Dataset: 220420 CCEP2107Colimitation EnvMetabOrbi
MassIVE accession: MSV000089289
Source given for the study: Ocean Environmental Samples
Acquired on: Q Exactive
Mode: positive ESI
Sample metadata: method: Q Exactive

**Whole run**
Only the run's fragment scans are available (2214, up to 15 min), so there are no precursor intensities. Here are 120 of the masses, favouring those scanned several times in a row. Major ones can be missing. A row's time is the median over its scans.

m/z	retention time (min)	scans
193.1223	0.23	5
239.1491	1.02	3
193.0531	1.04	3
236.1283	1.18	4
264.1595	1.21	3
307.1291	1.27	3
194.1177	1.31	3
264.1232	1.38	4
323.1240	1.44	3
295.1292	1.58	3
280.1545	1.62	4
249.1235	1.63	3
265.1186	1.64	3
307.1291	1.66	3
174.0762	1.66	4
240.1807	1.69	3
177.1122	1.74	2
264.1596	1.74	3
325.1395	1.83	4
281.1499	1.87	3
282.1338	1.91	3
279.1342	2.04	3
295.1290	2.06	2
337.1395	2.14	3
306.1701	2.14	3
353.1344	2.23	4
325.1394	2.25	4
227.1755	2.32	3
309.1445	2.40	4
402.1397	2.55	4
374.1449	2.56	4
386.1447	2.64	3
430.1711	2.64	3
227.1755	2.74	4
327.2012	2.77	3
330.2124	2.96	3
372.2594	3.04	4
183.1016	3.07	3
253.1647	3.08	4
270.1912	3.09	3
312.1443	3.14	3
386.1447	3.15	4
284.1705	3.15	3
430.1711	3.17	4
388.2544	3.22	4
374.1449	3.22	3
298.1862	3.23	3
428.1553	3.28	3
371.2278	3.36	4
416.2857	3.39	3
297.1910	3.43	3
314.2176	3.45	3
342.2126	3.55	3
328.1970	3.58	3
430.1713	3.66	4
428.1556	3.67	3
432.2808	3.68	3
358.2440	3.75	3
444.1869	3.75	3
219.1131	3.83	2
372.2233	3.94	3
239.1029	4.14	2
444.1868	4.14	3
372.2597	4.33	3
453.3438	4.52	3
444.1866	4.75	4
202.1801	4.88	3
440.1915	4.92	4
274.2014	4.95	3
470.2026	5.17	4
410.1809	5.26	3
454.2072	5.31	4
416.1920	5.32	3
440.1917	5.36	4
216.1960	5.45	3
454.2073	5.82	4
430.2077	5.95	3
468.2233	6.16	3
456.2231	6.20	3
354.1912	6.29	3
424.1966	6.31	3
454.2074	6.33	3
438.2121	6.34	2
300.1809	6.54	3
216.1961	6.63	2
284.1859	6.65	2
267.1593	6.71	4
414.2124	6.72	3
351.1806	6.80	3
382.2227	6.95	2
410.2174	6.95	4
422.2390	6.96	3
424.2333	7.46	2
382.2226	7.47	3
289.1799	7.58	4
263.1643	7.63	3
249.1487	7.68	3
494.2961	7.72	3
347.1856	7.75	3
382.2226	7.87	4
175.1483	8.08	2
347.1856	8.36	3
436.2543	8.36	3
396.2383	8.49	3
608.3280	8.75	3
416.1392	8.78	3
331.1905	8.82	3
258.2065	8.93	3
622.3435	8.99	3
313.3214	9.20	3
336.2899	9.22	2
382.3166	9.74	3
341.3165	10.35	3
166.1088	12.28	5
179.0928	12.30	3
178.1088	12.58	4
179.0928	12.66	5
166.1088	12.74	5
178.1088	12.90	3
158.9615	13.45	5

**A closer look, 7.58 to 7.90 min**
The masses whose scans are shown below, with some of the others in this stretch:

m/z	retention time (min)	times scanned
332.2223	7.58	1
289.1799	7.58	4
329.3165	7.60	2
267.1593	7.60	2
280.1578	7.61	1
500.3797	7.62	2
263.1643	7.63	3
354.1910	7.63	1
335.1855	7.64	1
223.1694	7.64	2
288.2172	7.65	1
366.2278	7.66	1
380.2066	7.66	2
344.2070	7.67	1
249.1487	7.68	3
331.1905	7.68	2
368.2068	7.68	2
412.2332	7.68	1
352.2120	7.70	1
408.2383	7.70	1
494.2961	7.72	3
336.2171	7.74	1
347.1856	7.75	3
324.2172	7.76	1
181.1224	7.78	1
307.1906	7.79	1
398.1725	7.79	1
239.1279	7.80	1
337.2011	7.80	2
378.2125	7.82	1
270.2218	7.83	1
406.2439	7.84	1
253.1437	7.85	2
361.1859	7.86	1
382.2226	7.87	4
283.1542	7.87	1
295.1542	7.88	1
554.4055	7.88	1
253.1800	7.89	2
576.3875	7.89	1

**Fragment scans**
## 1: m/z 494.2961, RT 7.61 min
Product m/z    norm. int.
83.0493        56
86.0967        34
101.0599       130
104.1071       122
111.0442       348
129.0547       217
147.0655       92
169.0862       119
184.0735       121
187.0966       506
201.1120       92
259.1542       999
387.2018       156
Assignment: Likely formula C23H40O10 ([M+NH4]+, ion C23H44NO10+).
Assigned peaks: 83.0493: C5H7O+; 101.0599: C5H9O2+; 111.0442: C6H7O2+; 129.0547: C6H9O3+; 147.0655: C6H11O4+; 169.0862: C9H13O3+; 187.0966: C9H15O4+; 201.1120: C10H17O4+; 259.1542: C13H23O5+

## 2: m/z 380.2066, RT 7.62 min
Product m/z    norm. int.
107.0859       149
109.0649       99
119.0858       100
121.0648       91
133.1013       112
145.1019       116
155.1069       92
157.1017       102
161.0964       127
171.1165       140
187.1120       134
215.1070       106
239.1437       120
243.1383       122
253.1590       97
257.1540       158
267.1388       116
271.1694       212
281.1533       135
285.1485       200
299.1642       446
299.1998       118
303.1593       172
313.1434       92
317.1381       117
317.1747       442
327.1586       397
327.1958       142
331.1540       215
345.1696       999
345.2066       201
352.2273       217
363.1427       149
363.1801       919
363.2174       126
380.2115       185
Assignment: Likely formula C20H26O6 ([M+NH4]+, ion C20H30NO6+).
Assigned peaks: 107.0859: C8H11+; 109.0649: C7H9O+; 119.0858: C9H11+; 121.0648: C8H9O+; 133.1013: C10H13+; 145.1019: C11H13+; 155.1069: C9H15O2+; 157.1017: C12H13+; 161.0964: C11H13O+; 171.1165: C13H15+; 187.1120: C13H15O+; 215.1070: C14H15O2+; 239.1437: C17H19O+; 243.1383: C16H19O2+; 253.1590: C18H21O+; 257.1540: C17H21O2+; 267.1388: C18H19O2+; 271.1694: C18H23O2+; 281.1533: C19H21O2+; 285.1485: C18H21O3+; 299.1642: C19H23O3+; 303.1593: C18H23O4+ loss of C2H7NO2; 313.1434: C19H21O4+; 317.1381: C18H21O5+; 317.1747: C19H25O4+ loss of CH5NO2; 327.1586: C20H23O4+ loss of 2 H2O + NH3; 331.1540: C19H23O5+; 345.1696: C20H25O5+ loss of H2O + NH3; 363.1801: C20H27O6+ loss of NH3; 380.2115: C20H30NO6+ (precursor)

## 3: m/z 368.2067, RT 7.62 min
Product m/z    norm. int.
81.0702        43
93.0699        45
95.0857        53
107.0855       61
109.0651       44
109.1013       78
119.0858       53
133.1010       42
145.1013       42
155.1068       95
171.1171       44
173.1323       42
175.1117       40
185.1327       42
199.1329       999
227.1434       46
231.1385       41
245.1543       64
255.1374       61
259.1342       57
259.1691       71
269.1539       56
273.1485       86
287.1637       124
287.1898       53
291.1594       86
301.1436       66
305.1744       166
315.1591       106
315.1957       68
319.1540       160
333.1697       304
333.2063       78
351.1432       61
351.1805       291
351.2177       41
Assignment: Best ion formula, uncertain: C19H30NO6+.
Assigned peaks: 81.0702: C6H9+; 93.0699: C7H9+; 95.0857: C7H11+; 107.0855: C8H11+; 109.0651: C7H9O+; 109.1013: C8H13+; 119.0858: C9H11+; 133.1010: C10H13+; 145.1013: C11H13+; 155.1068: C9H15O2+; 171.1171: C13H15+; 173.1323: C13H17+; 175.1117: C12H15O+; 185.1327: C14H17+; 199.1329: C11H19O3+; 227.1434: C16H19O+; 231.1385: C15H19O2+; 245.1543: C16H21O2+; 255.1374: C17H19O2+; 259.1342: C16H19O3+; 259.1691: C17H23O2+; 269.1539: C18H21O2+; 273.1485: C17H21O3+; 287.1637: C18H23O3+; 291.1594: C17H23O4+ loss of C2H7NO2; 301.1436: C18H21O4+; 305.1744: C18H25O4+ loss of CH5NO2; 315.1591: C19H23O4+ loss of 2 H2O + NH3; 319.1540: C18H23O5+; 333.1697: C19H25O5+ loss of H2O + NH3; 351.1805: C19H27O6+ loss of NH3

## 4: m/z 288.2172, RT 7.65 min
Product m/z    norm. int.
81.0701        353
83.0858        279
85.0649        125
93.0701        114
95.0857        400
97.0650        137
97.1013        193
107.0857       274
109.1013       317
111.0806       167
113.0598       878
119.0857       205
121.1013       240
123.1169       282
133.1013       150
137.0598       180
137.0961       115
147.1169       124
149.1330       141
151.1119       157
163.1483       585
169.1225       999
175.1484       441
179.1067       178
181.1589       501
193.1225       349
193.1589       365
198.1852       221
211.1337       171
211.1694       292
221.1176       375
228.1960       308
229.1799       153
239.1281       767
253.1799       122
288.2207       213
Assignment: Ion formula C15H30NO4+; adduct and structure open.
Assigned peaks: 81.0701: C6H9+; 83.0858: C6H11+; 85.0649: C5H9O+; 93.0701: C7H9+; 95.0857: C7H11+; 97.0650: C6H9O+; 97.1013: C7H13+; 107.0857: C8H11+; 109.1013: C8H13+; 111.0806: C7H11O+; 113.0598: C6H9O2+; 119.0857: C9H11+; 121.1013: C9H13+; 123.1169: C9H15+; 133.1013: C10H13+; 137.0598: C8H9O2+; 137.0961: C9H13O+; 147.1169: C11H15+; 149.1330: C11H17+; 151.1119: C10H15O+; 163.1483: C12H19+; 169.1225: C10H17O2+; 175.1484: C13H19+; 181.1589: C12H21O+; 193.1225: C12H17O2+; 193.1589: C13H21O+; 198.1852: C12H24NO+ loss of C3H6O3; 211.1337: C12H19O3+; 211.1694: C13H23O2+ loss of C2H7NO2; 228.1960: C13H26NO2+ loss of C2H4O2; 229.1799: C13H25O3+ loss of C2H5NO; 253.1799: C15H25O3+ loss of H2O + NH3; 288.2207: C15H30NO4+ (precursor)

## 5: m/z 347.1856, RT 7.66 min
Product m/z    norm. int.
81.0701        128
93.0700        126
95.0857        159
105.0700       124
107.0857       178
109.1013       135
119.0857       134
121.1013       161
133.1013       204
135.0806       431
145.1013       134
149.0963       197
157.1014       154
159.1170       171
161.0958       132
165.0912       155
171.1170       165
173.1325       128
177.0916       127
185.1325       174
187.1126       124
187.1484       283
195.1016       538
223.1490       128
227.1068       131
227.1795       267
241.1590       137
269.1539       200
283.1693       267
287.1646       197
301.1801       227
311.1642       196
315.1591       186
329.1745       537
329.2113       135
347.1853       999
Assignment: Ion formula C20H27O5+; adduct and structure open.
Assigned peaks: 81.0701: C6H9+; 93.0700: C7H9+; 95.0857: C7H11+; 105.0700: C8H9+; 107.0857: C8H11+; 109.1013: C8H13+; 119.0857: C9H11+; 121.1013: C9H13+; 133.1013: C10H13+; 135.0806: C9H11O+; 145.1013: C11H13+; 149.0963: C10H13O+; 157.1014: C12H13+; 159.1170: C12H15+; 161.0958: C11H13O+; 165.0912: C10H13O2+; 171.1170: C13H15+; 173.1325: C13H17+; 177.0916: C11H13O2+; 185.1325: C14H17+; 187.1126: C13H15O+; 187.1484: C14H19+; 195.1016: C11H15O3+; 223.1490: C17H19+; 227.1068: C15H15O2+; 227.1795: C17H23+; 241.1590: C17H21O+; 269.1539: C18H21O2+ loss of C2H6O3; 283.1693: C19H23O2+ loss of CH2O2 + H2O; 287.1646: C18H23O3+ loss of C2H4O2; 301.1801: C19H25O3+ loss of CH2O2; 311.1642: C20H23O3+ loss of 2 H2O; 315.1591: C19H23O4+ loss of CH4O; 329.1745: C20H25O4+ loss of H2O; 347.1853: C20H27O5+ (precursor)

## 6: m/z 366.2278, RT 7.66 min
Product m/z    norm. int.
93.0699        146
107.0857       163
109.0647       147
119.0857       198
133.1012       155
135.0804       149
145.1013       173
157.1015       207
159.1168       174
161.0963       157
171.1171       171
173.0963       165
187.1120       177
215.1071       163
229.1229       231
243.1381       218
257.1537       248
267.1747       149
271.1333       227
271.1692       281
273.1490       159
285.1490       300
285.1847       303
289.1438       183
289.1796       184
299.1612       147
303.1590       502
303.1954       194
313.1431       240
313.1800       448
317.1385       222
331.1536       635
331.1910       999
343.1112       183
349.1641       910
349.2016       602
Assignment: Likely formula C20H28O5 ([M+NH4]+, ion C20H32NO5+).
Assigned peaks: 93.0699: C7H9+; 107.0857: C8H11+; 109.0647: C7H9O+; 119.0857: C9H11+; 133.1012: C10H13+; 135.0804: C9H11O+; 145.1013: C11H13+; 157.1015: C12H13+; 159.1168: C12H15+; 161.0963: C11H13O+; 171.1171: C13H15+; 173.0963: C12H13O+; 187.1120: C13H15O+; 257.1537: C17H21O2+; 267.1747: C19H23O+; 271.1333: C17H19O3+; 271.1692: C18H23O2+; 273.1490: C17H21O3+; 285.1490: C18H21O3+; 285.1847: C19H25O2+; 289.1438: C17H21O4+; 289.1796: C18H25O3+ loss of C2H7NO2; 303.1590: C18H23O4+; 303.1954: C19H27O3+ loss of CH5NO2; 313.1800: C20H25O3+ loss of 2 H2O + NH3; 331.1910: C20H27O4+ loss of H2O + NH3; 349.2016: C20H29O5+ loss of NH3

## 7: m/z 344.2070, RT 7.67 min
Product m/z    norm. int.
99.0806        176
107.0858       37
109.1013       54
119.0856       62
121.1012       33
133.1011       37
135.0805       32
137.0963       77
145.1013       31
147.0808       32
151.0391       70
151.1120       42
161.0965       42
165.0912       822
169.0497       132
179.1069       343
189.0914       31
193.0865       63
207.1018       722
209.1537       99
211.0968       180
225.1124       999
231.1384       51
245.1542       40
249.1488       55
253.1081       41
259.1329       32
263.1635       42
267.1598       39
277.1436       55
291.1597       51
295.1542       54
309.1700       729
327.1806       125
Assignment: Likely formula C17H26O6 ([M+NH4]+, ion C17H30NO6+).
Assigned peaks: 99.0806: C6H11O+; 109.1013: C8H13+; 119.0856: C9H11+; 137.0963: C9H13O+; 151.0391: C8H7O3+; 151.1120: C10H15O+; 161.0965: C11H13O+; 165.0912: C10H13O2+; 169.0497: C8H9O4+; 179.1069: C11H15O2+; 209.1537: C13H21O2+; 211.0968: C11H15O4+; 225.1124: C12H17O4+; 231.1384: C15H19O2+; 245.1542: C16H21O2+; 249.1488: C15H21O3+; 263.1635: C16H23O3+; 277.1436: C16H21O4+; 291.1597: C17H23O4+ loss of 2 H2O + NH3; 295.1542: C16H23O5+; 309.1700: C17H25O5+ loss of H2O + NH3; 327.1806: C17H27O6+ loss of NH3

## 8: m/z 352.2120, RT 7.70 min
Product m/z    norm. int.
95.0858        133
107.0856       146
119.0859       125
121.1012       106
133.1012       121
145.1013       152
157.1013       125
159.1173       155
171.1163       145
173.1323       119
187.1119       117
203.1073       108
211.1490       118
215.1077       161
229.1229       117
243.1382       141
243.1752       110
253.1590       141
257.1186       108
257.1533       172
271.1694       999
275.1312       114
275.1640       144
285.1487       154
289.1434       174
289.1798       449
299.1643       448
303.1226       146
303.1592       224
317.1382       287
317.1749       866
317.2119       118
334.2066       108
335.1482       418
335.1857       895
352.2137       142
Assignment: Likely formula C19H26O5 ([M+NH4]+, ion C19H30NO5+).
Assigned peaks: 95.0858: C7H11+; 107.0856: C8H11+; 119.0859: C9H11+; 121.1012: C9H13+; 133.1012: C10H13+; 145.1013: C11H13+; 157.1013: C12H13+; 159.1173: C12H15+; 171.1163: C13H15+; 173.1323: C13H17+; 187.1119: C13H15O+; 203.1073: C13H15O2+; 211.1490: C16H19+; 243.1382: C16H19O2+; 243.1752: C17H23O+; 253.1590: C18H21O+; 257.1533: C17H21O2+; 271.1694: C18H23O2+; 275.1640: C17H23O3+ loss of C2H7NO2; 285.1487: C18H21O3+; 289.1434: C17H21O4+; 289.1798: C18H25O3+ loss of CH5NO2; 299.1643: C19H23O3+ loss of 2 H2O + NH3; 303.1592: C18H23O4+; 317.1749: C19H25O4+ loss of H2O + NH3; 335.1857: C19H27O5+ loss of NH3; 352.2137: C19H30NO5+ (precursor)

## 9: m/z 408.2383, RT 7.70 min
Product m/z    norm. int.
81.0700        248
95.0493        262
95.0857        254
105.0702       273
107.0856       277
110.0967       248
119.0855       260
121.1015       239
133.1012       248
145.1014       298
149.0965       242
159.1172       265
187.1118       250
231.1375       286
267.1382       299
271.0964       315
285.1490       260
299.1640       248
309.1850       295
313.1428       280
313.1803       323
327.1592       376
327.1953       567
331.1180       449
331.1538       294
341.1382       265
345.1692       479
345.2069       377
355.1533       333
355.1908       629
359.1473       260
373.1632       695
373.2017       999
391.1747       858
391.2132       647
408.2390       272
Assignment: Ion formula C22H34NO6+; adduct and structure open.
Assigned peaks: 81.0700: C6H9+; 95.0493: C6H7O+; 95.0857: C7H11+; 105.0702: C8H9+; 107.0856: C8H11+; 119.0855: C9H11+; 121.1015: C9H13+; 133.1012: C10H13+; 145.1014: C11H13+; 149.0965: C10H13O+; 159.1172: C12H15+; 187.1118: C13H15O+; 231.1375: C15H19O2+; 299.1640: C19H23O3+; 309.1850: C21H25O2+; 313.1428: C19H21O4+; 313.1803: C20H25O3+; 327.1592: C20H23O4+; 327.1953: C21H27O3+; 331.1538: C19H23O5+; 345.1692: C20H25O5+; 345.2069: C21H29O4+ loss of CH5NO2; 355.1908: C22H27O4+ loss of 2 H2O + NH3; 373.2017: C22H29O5+ loss of H2O + NH3; 408.2390: C22H34NO6+ (precursor)

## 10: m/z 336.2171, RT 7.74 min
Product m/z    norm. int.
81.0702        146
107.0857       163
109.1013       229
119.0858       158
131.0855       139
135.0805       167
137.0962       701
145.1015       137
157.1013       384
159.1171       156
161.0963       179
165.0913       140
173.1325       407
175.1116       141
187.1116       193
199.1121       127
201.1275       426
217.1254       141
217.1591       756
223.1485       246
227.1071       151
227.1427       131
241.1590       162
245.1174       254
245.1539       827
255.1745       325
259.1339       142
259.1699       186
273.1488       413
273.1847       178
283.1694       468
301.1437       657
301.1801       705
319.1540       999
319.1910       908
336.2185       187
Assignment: Likely formula C19H26O4 ([M+NH4]+, ion C19H30NO4+).
Assigned peaks: 81.0702: C6H9+; 107.0857: C8H11+; 109.1013: C8H13+; 119.0858: C9H11+; 131.0855: C10H11+; 135.0805: C9H11O+; 137.0962: C9H13O+; 145.1015: C11H13+; 157.1013: C12H13+; 159.1171: C12H15+; 161.0963: C11H13O+; 165.0913: C10H13O2+; 173.1325: C13H17+; 175.1116: C12H15O+; 187.1116: C13H15O+; 201.1275: C14H17O+; 217.1591: C15H21O+; 223.1485: C17H19+; 227.1427: C16H19O+; 241.1590: C17H21O+; 245.1539: C16H21O2+ loss of C3H9NO2; 255.1745: C18H23O+; 259.1339: C16H19O3+; 259.1699: C17H23O2+ loss of C2H7NO2; 273.1488: C17H21O3+; 273.1847: C18H25O2+ loss of CH5NO2; 283.1694: C19H23O2+ loss of 2 H2O + NH3; 301.1801: C19H25O3+ loss of H2O + NH3; 319.1910: C19H27O4+ loss of NH3; 336.2185: C19H30NO4+ (precursor)

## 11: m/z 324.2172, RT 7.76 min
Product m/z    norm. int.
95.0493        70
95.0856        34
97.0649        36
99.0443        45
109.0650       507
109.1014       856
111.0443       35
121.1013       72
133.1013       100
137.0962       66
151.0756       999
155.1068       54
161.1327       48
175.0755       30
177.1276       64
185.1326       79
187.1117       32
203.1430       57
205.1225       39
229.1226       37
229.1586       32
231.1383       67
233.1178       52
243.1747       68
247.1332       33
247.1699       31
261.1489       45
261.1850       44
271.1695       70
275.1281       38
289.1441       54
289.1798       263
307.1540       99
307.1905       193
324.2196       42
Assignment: Ion formula C18H30NO4+; adduct and structure open.
Assigned peaks: 95.0493: C6H7O+; 99.0443: C5H7O2+; 109.0650: C7H9O+; 109.1014: C8H13+; 121.1013: C9H13+; 133.1013: C10H13+; 137.0962: C9H13O+; 151.0756: C9H11O2+; 155.1068: C9H15O2+; 161.1327: C12H17+; 177.1276: C12H17O+; 203.1430: C14H19O+; 231.1383: C15H19O2+; 243.1747: C17H23O+; 261.1489: C16H21O3+; 261.1850: C17H25O2+ loss of CH5NO2; 271.1695: C18H23O2+ loss of 2 H2O + NH3; 289.1798: C18H25O3+ loss of H2O + NH3; 307.1905: C18H27O4+ loss of NH3; 324.2196: C18H30NO4+ (precursor)

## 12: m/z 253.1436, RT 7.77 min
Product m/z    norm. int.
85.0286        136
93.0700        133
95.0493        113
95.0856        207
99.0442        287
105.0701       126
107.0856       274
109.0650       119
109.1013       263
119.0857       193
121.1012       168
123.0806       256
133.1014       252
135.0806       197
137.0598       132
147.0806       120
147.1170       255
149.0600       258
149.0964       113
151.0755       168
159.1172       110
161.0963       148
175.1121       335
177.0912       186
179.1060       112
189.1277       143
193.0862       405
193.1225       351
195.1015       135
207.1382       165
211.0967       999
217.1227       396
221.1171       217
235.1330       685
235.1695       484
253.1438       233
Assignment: Likely formula C14H20O4 ([M+H]+, ion C14H21O4+).
Assigned peaks: 85.0286: C4H5O2+; 93.0700: C7H9+; 95.0493: C6H7O+; 95.0856: C7H11+; 99.0442: C5H7O2+; 105.0701: C8H9+; 107.0856: C8H11+; 109.0650: C7H9O+; 109.1013: C8H13+; 119.0857: C9H11+; 121.1012: C9H13+; 123.0806: C8H11O+; 133.1014: C10H13+; 135.0806: C9H11O+; 137.0598: C8H9O2+; 147.0806: C10H11O+; 147.1170: C11H15+; 149.0600: C9H9O2+; 149.0964: C10H13O+; 151.0755: C9H11O2+; 159.1172: C12H15+ loss of C2H6O4; 161.0963: C11H13O+ loss of C3H8O3; 175.1121: C12H15O+ loss of C2H6O3; 177.0912: C11H13O2+ loss of C3H8O2; 179.1060: C11H15O2+ loss of C3H6O2; 189.1277: C13H17O+ loss of CH2O2 + H2O; 193.0862: C11H13O3+ loss of C3H8O; 193.1225: C12H17O2+ loss of C2H4O2; 195.1015: C11H15O3+ loss of C3H6O; 207.1382: C13H19O2+ loss of CH2O2; 211.0967: C11H15O4+ loss of C3H6; 217.1227: C14H17O2+ loss of 2 H2O; 221.1171: C13H17O3+ loss of CH4O; 235.1330: C14H19O3+ loss of H2O; 253.1438: C14H21O4+ (precursor)
Candidates for C14H20O4 [M+H]+, with the chance of each: Talaperoxide d, CC1(C)CCC(=O)C2(C)OOC3CC12CCC3=O 0.08; CC1CCC2CC(=O)OC3OC4(C)CCC1C23O4 0.05; something else 0.87

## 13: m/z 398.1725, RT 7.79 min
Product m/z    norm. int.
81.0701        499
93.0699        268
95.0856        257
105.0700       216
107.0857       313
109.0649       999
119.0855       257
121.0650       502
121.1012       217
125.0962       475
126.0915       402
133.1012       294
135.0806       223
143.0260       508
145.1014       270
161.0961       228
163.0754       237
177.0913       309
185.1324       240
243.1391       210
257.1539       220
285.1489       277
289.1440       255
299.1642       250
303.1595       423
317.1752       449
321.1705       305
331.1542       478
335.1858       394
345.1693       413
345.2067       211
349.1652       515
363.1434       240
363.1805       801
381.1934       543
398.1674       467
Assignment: Precursor loses C2H8NO4P to 257.1539. By mass alone: 145.1014 C11H13+, 135.0806 C9H11O+, 133.1012 C10H13+, 126.0915 C7H12NO+, 125.0962 C8H13O+, 121.1012 C9H13+, 121.0650 C8H9O+, 119.0855 C9H11+, 109.0649 C7H9O+, 107.0857 C8H11+, 105.0700 C8H9+, 95.0856 C7H11+, 93.0699 C7H9+, 81.0701 C6H9+.

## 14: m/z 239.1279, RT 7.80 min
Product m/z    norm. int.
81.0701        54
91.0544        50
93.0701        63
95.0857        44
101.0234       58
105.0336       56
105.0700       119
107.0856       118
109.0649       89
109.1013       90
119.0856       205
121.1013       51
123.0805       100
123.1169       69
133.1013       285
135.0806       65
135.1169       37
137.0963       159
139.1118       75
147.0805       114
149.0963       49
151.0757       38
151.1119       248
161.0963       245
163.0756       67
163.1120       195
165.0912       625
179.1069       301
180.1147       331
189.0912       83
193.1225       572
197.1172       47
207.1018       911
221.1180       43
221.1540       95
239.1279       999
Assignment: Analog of Methyl jasmonate (CCC=CCC1C(=O)CCC1CC(=O)OC); mass difference +13.9793, +O -H2. Ion C13H19O4+, neutral C13H18O4. The formula is firmer than the structure.
Assigned peaks: 81.0701: C6H9+; 91.0544: C7H7+; 93.0701: C7H9+; 95.0857: C7H11+; 105.0336: C7H5O+; 105.0700: C8H9+; 107.0856: C8H11+; 109.0649: C7H9O+; 109.1013: C8H13+; 119.0856: C9H11+; 121.1013: C9H13+; 123.0805: C8H11O+; 123.1169: C9H15+; 133.1013: C10H13+; 135.0806: C9H11O+; 137.0963: C9H13O+; 147.0805: C10H11O+ loss of C3H8O3; 149.0963: C10H13O+ loss of C3H6O3; 151.0757: C9H11O2+ loss of C4H8O2; 151.1119: C10H15O+ loss of C3H4O3; 161.0963: C11H13O+ loss of C2H6O3; 163.0756: C10H11O2+ loss of C3H8O2; 163.1120: C11H15O+ loss of C2H4O3; 165.0912: C10H13O2+ loss of C3H6O2; 179.1069: C11H15O2+ loss of C2H4O2; 189.0912: C12H13O2+; 193.1225: C12H17O2+ loss of CH2O2; 207.1018: C12H15O3+ loss of CH4O; 221.1180: C13H17O3+ loss of H2O; 239.1279: C13H19O4+ (precursor)

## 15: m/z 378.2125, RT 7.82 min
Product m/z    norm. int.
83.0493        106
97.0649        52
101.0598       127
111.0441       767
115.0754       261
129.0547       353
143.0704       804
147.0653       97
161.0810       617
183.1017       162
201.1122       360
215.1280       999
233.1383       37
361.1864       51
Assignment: Likely formula C17H28O8 ([M+NH4]+, ion C17H32NO8+). Class: Carboxylic acids and derivatives.
Assigned peaks: 83.0493: C5H7O+; 97.0649: C6H9O+; 101.0598: C5H9O2+; 111.0441: C6H7O2+; 115.0754: C6H11O2+; 129.0547: C6H9O3+; 143.0704: C7H11O3+; 147.0653: C6H11O4+; 161.0810: C7H13O4+; 183.1017: C10H15O3+; 201.1122: C10H17O4+; 215.1280: C11H19O4+; 361.1864: C17H29O8+ loss of NH3
Candidates for C17H28O8 [M+NH4]+, with the chance of each: COC(=O)CCCCC(=O)OCCCCOC(=O)CCCCC(=O)O (in silico) 0.07; O=C(O)CCCCCC(=O)OCCCCOC(=O)CCCCC(=O)O (in silico) 0.04; something else 0.89

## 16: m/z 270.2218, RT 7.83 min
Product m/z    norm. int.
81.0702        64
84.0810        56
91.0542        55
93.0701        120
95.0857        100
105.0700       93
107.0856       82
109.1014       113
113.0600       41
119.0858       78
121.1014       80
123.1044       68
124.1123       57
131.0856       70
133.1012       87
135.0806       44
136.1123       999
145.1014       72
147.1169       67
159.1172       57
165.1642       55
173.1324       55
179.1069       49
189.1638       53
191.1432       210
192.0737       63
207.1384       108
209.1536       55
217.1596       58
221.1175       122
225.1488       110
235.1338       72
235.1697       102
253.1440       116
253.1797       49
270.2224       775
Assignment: Best ion formula, uncertain: C19H28N+.
Assigned peaks: 81.0702: C6H9+; 84.0810: C5H10N+; 91.0542: C7H7+; 93.0701: C7H9+; 95.0857: C7H11+; 105.0700: C8H9+; 107.0856: C8H11+; 109.1014: C8H13+; 119.0858: C9H11+; 121.1014: C9H13+; 124.1123: C8H14N+; 131.0856: C10H11+; 133.1012: C10H13+; 136.1123: C9H14N+; 145.1014: C11H13+; 147.1169: C11H15+; 159.1172: C12H15+; 165.1642: C12H21+; 173.1324: C13H17+ loss of C6H11N; 189.1638: C14H21+ loss of C5H7N; 270.2224: C19H28N+ (precursor)
Candidates for C19H27N [M+H]+, with the chance of each: C=C(C=CCC#CC)N(C)CC1=CCCCCC=CC1 0.09; C=C(N)C=C(C)C=CC=C(C)C=CC1=CCCCC1C 0.05; CC(C=CC=C1C=C(C2=CCCCC2)CCC1)=CCN 0.05; C=CC=C(C=CC)C(C)=NC(C)=C(CC)C(=C)C(=C)C 0.03; something else 0.78

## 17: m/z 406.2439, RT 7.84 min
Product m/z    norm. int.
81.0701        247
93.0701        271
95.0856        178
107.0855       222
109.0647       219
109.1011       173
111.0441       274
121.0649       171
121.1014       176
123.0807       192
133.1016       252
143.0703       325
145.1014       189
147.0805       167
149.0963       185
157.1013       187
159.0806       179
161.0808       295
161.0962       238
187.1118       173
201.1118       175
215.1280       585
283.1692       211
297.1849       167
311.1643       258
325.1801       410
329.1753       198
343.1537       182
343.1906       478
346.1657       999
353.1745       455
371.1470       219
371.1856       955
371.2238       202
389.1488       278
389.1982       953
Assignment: Likely formula C19H32O8 ([M+NH4]+, ion C19H36NO8+). A better scan would help confirm this.
Assigned peaks: 81.0701: C6H9+; 93.0701: C7H9+; 95.0856: C7H11+; 107.0855: C8H11+; 109.0647: C7H9O+; 109.1011: C8H13+; 111.0441: C6H7O2+; 121.0649: C8H9O+; 121.1014: C9H13+; 123.0807: C8H11O+; 133.1016: C10H13+; 143.0703: C7H11O3+; 145.1014: C11H13+; 147.0805: C10H11O+; 149.0963: C10H13O+; 157.1013: C12H13+; 159.0806: C11H11O+; 161.0808: C7H13O4+; 161.0962: C11H13O+; 187.1118: C13H15O+; 201.1118: C10H17O4+; 215.1280: C11H19O4+

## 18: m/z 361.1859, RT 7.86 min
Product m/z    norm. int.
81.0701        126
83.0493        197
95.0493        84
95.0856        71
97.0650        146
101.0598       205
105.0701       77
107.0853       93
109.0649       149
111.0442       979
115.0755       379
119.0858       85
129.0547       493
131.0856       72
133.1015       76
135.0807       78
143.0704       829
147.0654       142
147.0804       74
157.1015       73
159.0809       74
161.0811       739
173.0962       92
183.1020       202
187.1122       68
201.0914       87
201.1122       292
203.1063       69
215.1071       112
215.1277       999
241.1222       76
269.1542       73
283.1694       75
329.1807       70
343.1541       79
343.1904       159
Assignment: Comes out with scan 15, and together they fit one molecule, C17H28O8, as [M+NH4]+ there and [M+H]+ here. The ion is then C17H29O8+.
Assigned peaks: 81.0701: C6H9+; 83.0493: C5H7O+; 95.0493: C6H7O+; 95.0856: C7H11+; 97.0650: C6H9O+; 101.0598: C5H9O2+; 105.0701: C8H9+; 107.0853: C8H11+; 109.0649: C7H9O+; 111.0442: C6H7O2+; 115.0755: C6H11O2+; 119.0858: C9H11+; 129.0547: C6H9O3+; 131.0856: C10H11+; 133.1015: C10H13+; 135.0807: C9H11O+; 143.0704: C7H11O3+; 147.0654: C6H11O4+; 147.0804: C10H11O+; 157.1015: C12H13+; 159.0809: C11H11O+; 161.0811: C7H13O4+; 173.0962: C12H13O+; 183.1020: C10H15O3+; 187.1122: C13H15O+; 201.1122: C10H17O4+; 215.1071: C14H15O2+; 215.1277: C11H19O4+; 241.1222: C16H17O2+

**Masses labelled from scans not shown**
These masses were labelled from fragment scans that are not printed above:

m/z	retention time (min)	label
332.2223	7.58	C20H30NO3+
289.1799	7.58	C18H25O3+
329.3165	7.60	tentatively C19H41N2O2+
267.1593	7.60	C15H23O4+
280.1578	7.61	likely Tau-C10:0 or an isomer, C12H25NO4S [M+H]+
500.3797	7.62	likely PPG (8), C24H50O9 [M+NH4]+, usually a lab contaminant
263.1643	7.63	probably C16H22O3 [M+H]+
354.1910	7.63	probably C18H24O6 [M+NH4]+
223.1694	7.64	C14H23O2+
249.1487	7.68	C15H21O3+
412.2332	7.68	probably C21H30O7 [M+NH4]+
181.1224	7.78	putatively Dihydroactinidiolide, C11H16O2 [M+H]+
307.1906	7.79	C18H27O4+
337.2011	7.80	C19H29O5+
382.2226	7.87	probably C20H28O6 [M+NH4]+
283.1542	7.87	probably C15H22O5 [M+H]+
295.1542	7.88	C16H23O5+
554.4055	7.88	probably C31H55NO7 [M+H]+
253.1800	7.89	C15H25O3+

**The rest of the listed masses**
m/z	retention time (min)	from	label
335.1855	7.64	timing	probably [M+H]+ of the molecule that gives 352.2120 (C19H26O5)
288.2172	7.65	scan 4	C15H30NO4+
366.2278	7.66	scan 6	probably C20H28O5 [M+NH4]+
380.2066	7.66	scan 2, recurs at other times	probably C20H26O6 [M+NH4]+ (perhaps background, or a peak's tail)
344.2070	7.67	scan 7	probably C17H26O6 [M+NH4]+
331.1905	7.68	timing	probably [M+H-H2O]+ of the molecule that gives 366.2278 (C20H28O5)
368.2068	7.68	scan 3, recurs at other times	tentatively C19H30NO6+ (perhaps background, or a peak's tail)
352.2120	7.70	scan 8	probably C19H26O5 [M+NH4]+
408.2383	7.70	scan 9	C22H34NO6+
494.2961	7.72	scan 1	probably C23H40O10 [M+NH4]+
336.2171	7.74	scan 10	probably C19H26O4 [M+NH4]+
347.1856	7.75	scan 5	C20H27O5+
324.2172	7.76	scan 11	C18H30NO4+
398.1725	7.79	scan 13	not assigned
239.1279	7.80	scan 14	C13H19O4+
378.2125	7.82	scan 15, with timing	probably [M+NH4]+ of the molecule that gives 361.1859 (C17H28O8)
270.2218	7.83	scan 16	tentatively C19H28N+
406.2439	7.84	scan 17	probably C19H32O8 [M+NH4]+
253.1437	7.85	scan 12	probably C14H20O4 [M+H]+
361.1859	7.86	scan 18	probably C17H28O8 [M+H]+
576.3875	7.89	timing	probably [M+Na]+ of the molecule that gives 554.4055 (C31H55NO7)

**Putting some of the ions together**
- At 7.66 min, 2 masses probably come from one molecule, C20H28O5: 366.2278 [M+NH4]+ and 331.1905 [M+H-H2O]+.
- At 7.70 min, 2 masses probably come from one molecule, C19H26O5: 352.2120 [M+NH4]+ and 335.1855 [M+H]+.
- At 7.86 min, 2 masses probably come from one molecule, C17H28O8: 361.1859 [M+H]+ and 378.2125 [M+NH4]+.
- At 7.88 min, 2 masses probably come from one molecule, C31H55NO7: 554.4055 [M+H]+ and 576.3875 [M+Na]+.